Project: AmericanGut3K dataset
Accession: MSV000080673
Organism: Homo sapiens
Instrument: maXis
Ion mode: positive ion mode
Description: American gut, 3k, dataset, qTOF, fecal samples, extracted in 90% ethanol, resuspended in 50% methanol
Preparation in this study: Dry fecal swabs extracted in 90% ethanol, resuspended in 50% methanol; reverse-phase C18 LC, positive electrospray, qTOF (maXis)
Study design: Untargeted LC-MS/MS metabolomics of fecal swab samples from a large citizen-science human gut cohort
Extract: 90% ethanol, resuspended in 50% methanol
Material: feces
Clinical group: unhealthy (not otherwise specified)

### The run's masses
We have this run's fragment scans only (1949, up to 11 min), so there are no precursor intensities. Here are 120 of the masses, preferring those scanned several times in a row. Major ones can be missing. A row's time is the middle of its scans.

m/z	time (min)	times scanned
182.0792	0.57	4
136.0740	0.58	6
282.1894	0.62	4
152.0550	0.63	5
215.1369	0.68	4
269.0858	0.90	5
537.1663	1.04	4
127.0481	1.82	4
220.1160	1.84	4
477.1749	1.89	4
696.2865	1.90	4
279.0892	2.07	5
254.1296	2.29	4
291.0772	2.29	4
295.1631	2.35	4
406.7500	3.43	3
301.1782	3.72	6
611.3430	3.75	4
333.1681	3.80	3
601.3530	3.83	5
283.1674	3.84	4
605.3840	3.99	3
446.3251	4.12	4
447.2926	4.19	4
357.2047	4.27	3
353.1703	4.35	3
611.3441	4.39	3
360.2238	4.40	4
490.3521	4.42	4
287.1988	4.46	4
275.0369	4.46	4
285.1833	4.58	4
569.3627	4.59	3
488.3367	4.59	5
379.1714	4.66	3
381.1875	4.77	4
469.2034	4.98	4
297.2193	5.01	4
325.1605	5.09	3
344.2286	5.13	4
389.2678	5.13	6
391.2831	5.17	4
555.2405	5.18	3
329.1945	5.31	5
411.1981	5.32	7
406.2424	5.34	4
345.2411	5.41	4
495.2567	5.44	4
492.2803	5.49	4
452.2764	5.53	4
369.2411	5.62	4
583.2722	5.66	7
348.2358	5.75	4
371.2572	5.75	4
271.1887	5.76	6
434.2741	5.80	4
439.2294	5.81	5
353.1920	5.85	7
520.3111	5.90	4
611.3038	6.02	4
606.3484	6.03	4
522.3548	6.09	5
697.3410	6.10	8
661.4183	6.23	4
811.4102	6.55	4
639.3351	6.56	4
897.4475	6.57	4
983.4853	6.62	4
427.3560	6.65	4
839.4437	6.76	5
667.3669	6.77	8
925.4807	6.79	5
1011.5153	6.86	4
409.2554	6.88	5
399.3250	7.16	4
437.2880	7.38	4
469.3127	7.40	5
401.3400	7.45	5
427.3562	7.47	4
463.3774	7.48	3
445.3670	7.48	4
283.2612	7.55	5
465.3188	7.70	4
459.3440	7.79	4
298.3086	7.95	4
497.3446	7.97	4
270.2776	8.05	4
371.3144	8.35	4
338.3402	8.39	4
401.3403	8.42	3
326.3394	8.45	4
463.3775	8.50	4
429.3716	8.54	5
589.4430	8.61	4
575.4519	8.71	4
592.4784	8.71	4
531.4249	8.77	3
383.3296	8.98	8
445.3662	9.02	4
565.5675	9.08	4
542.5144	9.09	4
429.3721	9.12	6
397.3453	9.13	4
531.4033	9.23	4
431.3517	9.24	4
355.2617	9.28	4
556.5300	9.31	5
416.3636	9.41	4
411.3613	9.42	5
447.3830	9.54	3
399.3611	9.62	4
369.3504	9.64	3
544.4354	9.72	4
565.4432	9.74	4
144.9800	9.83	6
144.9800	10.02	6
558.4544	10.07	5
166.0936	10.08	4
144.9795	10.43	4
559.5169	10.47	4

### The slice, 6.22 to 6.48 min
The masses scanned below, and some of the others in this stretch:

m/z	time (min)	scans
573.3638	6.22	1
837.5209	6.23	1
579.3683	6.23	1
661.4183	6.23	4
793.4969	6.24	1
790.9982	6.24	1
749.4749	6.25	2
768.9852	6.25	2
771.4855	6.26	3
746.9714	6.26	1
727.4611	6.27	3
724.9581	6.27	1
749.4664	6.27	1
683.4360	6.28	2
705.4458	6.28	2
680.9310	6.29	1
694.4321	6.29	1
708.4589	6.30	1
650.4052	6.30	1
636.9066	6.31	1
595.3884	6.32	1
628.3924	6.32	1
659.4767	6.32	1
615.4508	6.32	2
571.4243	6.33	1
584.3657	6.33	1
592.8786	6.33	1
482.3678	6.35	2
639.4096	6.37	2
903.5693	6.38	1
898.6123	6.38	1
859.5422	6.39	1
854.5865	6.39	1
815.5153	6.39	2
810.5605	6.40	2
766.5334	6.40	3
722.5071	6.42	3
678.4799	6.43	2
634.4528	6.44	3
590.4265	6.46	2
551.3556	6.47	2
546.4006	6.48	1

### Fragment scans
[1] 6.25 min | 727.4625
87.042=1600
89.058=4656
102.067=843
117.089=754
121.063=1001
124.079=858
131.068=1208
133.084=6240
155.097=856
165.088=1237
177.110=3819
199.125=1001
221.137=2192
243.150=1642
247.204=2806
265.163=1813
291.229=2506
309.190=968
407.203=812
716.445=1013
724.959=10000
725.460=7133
Low-mass fragments fit 89.058 C4H9O2+, 87.042 C4H7O2+.

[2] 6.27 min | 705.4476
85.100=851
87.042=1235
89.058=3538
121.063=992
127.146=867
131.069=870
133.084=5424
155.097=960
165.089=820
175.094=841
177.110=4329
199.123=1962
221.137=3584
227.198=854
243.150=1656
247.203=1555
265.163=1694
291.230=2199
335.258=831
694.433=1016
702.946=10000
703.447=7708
Low-mass fragments fit 127.146 C9H19+, 89.058 C4H9O2+, 87.042 C4H7O2+, 85.100 C6H13+.

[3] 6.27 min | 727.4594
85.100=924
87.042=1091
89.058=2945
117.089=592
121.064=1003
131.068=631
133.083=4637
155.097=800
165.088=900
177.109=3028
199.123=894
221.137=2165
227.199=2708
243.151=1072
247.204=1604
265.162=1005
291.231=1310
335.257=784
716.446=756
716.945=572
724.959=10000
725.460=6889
Tentative composition C37H68NaO12+. This ion alone may not settle the call.

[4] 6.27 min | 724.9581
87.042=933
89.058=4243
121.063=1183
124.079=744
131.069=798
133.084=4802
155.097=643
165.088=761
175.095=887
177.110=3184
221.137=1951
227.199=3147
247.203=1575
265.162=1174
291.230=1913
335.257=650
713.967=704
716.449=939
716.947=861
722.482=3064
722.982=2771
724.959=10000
Low-mass fragments fit 89.058 C4H9O2+, 87.042 C4H7O2+.

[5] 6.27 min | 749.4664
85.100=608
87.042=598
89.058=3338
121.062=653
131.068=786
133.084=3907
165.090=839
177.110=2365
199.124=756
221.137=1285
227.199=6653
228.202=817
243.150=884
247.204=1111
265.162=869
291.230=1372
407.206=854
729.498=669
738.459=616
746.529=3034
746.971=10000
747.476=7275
Low-mass fragments fit 89.058 C4H9O2+, 87.042 C4H7O2+, 85.100 C6H13+.

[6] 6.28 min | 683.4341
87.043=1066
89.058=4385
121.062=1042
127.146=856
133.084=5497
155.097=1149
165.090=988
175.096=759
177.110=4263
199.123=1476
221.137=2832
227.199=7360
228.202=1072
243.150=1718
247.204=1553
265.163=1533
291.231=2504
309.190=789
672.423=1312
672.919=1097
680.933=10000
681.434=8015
Tentative composition C35H64NaO11+. Confidence 0.51.
Chance of each structure for C35H64O11 [M+Na]+: CCCCCCCCCc1ccc(OCCOCCOCCOCCOCCOCCOCCOCCOCCOCCO)cc1, p=38% | not listed, p=62%
Assigned peaks: 309.190 C14H29O7+ | 265.163 C12H25O6+ | 247.204 C17H27O+ | 227.199 C14H27O2+ | 221.137 C10H21O5+ | 177.110 C8H17O4+ | 175.096 C8H15O4+ | 165.090 C10H13O2+ | 133.084 C6H13O3+ | 127.146 C9H19+ | 121.062 C8H9O+ | 89.058 C4H9O2+ | 87.043 C4H7O2+

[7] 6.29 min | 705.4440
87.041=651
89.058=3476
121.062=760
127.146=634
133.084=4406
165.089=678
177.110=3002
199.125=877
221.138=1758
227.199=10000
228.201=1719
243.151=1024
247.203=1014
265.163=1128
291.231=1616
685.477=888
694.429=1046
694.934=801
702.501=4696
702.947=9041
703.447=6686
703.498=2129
Low-mass fragments fit 127.146 C9H19+, 89.058 C4H9O2+.

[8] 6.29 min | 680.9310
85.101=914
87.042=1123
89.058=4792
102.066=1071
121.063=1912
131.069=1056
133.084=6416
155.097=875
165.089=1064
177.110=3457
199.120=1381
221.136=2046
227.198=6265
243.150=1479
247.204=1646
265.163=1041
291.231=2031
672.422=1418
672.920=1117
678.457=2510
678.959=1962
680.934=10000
Low-mass fragments fit 89.058 C4H9O2+, 87.042 C4H7O2+, 85.101 C6H13+.

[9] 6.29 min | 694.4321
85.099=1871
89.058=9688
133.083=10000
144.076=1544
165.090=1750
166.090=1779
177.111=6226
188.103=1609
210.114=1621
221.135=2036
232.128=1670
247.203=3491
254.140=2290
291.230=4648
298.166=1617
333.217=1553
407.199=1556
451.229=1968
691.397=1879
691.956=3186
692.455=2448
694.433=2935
Tentative composition C34H64NO13+. This ion alone may not settle the call. Confidence 0.71.
Assigned peaks: 694.433 C34H64NO13+ precursor | 333.217 C24H29O+ | 291.230 C19H31O2+ | 247.203 C17H27O+ | 221.135 C10H21O5+ | 177.111 C8H17O4+ | 165.090 C10H13O2+ | 133.083 C6H13O3+ | 89.058 C4H9O2+ | 85.099 C6H13+

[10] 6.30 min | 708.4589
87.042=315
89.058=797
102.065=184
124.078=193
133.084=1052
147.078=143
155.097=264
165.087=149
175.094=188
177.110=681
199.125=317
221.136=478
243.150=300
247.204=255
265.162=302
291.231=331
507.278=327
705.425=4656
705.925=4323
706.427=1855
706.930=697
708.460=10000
Low-mass fragments fit 89.058 C4H9O2+, 87.042 C4H7O2+.

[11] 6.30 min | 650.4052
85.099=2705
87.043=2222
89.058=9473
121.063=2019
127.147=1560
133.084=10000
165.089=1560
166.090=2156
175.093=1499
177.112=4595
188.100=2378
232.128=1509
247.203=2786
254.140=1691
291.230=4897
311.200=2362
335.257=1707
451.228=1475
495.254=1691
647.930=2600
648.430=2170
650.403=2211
Tentative composition C30H61NNaO12+. This ion alone may not settle the call. Confidence 0.83.
Assigned peaks: 650.403 C30H61NNaO12+ precursor | 291.230 C19H31O2+ | 247.203 C17H27O+ | 175.093 C8H15O4+ | 165.089 C10H13O2+ | 133.084 C6H13O3+ | 127.147 C9H19+ | 121.063 C8H9O+ | 89.058 C4H9O2+ | 87.043 C4H7O2+ | 85.099 C6H13+

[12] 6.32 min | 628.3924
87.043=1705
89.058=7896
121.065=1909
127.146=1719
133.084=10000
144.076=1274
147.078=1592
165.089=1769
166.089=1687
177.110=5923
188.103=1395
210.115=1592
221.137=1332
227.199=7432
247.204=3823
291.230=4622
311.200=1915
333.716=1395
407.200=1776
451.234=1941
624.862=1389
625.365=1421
Low-mass fragments fit 127.146 C9H19+, 121.065 C8H9O+, 89.058 C4H9O2+, 87.043 C4H7O2+.

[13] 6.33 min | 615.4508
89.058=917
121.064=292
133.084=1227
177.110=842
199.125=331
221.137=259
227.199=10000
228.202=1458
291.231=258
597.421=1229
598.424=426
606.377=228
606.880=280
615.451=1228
Tentative composition C36H64NaO6+. A better scan would help confirm this. Confidence 0.85.
Assigned peaks: 615.451 C36H64NaO6+ precursor | 227.199 C14H27O2+

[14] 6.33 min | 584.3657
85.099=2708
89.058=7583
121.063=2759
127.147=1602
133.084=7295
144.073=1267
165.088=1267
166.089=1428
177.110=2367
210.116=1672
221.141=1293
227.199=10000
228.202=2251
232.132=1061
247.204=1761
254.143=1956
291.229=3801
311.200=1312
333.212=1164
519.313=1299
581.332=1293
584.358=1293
Low-mass fragments fit 127.147 C9H19+, 89.058 C4H9O2+, 85.099 C6H13+.

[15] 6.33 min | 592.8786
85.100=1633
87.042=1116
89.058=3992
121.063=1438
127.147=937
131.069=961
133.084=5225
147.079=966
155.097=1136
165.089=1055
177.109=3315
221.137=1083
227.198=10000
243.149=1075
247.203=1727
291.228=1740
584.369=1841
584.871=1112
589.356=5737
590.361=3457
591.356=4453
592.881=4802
Low-mass fragments fit 127.147 C9H19+, 89.058 C4H9O2+, 87.042 C4H7O2+, 85.100 C6H13+.

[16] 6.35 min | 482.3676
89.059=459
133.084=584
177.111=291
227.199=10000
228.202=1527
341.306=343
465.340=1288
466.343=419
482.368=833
[M+NH4]+ of C24H48O8; probably CCCCCCCCCCCC(=O)OCCOCCOCCOCCOCCOCCO or a near isomer. Confidence 0.77. Class: Fatty Acyls.
Assigned peaks: 482.368 C24H52NO8+ precursor | 465.340 C24H49O8+ loss of NH3 | 227.199 C14H27O2+ | 133.084 C6H13O3+ | 89.059 C4H9O2+

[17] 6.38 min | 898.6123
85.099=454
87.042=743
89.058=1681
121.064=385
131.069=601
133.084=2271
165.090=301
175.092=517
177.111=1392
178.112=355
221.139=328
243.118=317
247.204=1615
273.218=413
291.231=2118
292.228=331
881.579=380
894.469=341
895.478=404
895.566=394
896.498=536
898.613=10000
Precursor loses NH3 to 881.579. Low-mass fragments fit 89.058 C4H9O2+, 87.042 C4H7O2+.

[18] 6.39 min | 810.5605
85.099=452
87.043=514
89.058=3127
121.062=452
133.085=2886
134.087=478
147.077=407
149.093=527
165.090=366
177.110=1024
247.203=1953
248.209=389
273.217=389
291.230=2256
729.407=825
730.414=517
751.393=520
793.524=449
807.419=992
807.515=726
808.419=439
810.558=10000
Low-mass fragments fit 89.058 C4H9O2+, 87.043 C4H7O2+, 85.099 C6H13+.

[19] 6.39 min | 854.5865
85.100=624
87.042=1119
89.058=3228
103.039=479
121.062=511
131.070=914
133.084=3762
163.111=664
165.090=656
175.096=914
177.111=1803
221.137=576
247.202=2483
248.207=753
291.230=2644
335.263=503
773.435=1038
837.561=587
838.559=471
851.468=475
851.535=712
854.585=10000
Low-mass fragments fit 163.111 C11H15O+, 89.058 C4H9O2+, 87.042 C4H7O2+, 85.100 C6H13+.

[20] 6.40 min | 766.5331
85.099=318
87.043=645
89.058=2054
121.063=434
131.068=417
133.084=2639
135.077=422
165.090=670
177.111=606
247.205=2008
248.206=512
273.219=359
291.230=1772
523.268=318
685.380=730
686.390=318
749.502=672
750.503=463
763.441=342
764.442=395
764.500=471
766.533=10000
Precursor loses NH3 to 749.502. Low-mass fragments fit 89.058 C4H9O2+, 87.043 C4H7O2+, 85.099 C6H13+.

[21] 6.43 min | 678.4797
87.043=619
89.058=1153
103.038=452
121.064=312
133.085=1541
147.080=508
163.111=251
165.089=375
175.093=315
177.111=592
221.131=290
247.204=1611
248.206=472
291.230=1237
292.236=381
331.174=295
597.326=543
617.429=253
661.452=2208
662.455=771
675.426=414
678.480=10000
Precursor loses NH3 to 661.452. Low-mass fragments fit 163.111 C11H15O+, 121.064 C8H9O+, 103.038 C4H7O3+, 89.058 C4H9O2+, 87.043 C4H7O2+. Tentative formulas, best first: C34H68N3O10+ 0.12.

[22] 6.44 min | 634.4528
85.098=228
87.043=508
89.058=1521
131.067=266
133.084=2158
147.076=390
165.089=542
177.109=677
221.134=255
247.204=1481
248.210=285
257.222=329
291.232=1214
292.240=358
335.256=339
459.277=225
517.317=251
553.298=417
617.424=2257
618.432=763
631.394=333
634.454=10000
Precursor loses NH3 to 617.424. Low-mass fragments fit 89.058 C4H9O2+, 87.043 C4H7O2+.

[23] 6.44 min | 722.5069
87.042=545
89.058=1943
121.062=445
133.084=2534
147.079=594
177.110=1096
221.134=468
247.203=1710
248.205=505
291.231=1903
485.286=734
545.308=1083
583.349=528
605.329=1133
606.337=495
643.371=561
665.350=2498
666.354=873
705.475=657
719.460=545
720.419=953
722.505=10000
Precursor loses NH3 to 705.475. Low-mass fragments fit 89.058 C4H9O2+, 87.042 C4H7O2+.

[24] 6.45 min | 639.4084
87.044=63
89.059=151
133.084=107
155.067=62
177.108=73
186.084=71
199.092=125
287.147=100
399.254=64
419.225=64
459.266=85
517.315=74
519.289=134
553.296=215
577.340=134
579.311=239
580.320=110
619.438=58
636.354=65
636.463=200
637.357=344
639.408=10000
Low-mass fragments fit 89.059 C4H9O2+, 87.044 C4H7O2+.

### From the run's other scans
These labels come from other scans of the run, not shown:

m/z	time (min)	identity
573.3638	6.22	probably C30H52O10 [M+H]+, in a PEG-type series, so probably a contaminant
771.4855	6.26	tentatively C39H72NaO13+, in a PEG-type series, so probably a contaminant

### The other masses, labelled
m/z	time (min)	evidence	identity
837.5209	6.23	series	likely a PEG-type polymer or detergent, one of a series 44.026 Da apart in neutral mass
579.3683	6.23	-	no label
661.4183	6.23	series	likely a PEG-type polymer or detergent, one of a series 44.026 Da apart in neutral mass
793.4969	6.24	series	likely a PEG-type polymer or detergent, one of a series 44.026 Da apart in neutral mass
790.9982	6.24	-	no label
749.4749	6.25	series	likely a PEG-type polymer or detergent, one of a series 44.026 Da apart in neutral mass
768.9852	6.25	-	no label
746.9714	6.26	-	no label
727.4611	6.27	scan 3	tentatively C37H68NaO12+, in a PEG-type series, so probably a contaminant
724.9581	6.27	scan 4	no label
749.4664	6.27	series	likely a PEG-type polymer or detergent, one of a series 44.026 Da apart in neutral mass
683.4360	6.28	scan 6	tentatively C35H64NaO11+, in a PEG-type series, so probably a contaminant
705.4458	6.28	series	likely a PEG-type polymer or detergent, one of a series 44.026 Da apart in neutral mass
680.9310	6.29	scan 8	no label
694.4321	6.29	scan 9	tentatively C34H64NO13+
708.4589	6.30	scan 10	no label
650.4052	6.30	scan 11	tentatively C30H61NNaO12+
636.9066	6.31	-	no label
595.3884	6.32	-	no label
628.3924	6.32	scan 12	no label
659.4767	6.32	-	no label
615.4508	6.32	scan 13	tentatively C36H64NaO6+
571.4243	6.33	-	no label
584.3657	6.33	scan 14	no label
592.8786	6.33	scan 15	no label
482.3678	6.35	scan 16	likely CCCCCCCCCCCC(=O)OCCOCCOCCOCCOCCOCCO or an isomer, C24H48O8 [M+NH4]+, usually a lab contaminant
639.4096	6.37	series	likely a PEG-type polymer or detergent, one of a series 44.026 Da apart in neutral mass
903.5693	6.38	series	likely a PEG-type polymer or detergent, one of a series 44.026 Da apart in neutral mass
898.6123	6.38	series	likely a PEG-type polymer or detergent, one of a series 44.026 Da apart in neutral mass
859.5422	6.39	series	likely a PEG-type polymer or detergent, one of a series 44.026 Da apart in neutral mass
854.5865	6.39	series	likely a PEG-type polymer or detergent, one of a series 44.026 Da apart in neutral mass
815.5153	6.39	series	likely a PEG-type polymer or detergent, one of a series 44.026 Da apart in neutral mass
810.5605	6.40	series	likely a PEG-type polymer or detergent, one of a series 44.026 Da apart in neutral mass
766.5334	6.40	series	likely a PEG-type polymer or detergent, one of a series 44.026 Da apart in neutral mass
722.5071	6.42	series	likely a PEG-type polymer or detergent, one of a series 44.026 Da apart in neutral mass
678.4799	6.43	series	likely a PEG-type polymer or detergent, one of a series 44.026 Da apart in neutral mass
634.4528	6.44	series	likely a PEG-type polymer or detergent, one of a series 44.026 Da apart in neutral mass
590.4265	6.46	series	likely a PEG-type polymer or detergent, one of a series 44.026 Da apart in neutral mass
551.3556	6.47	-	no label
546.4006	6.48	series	likely a PEG-type polymer or detergent, one of a series 44.026 Da apart in neutral mass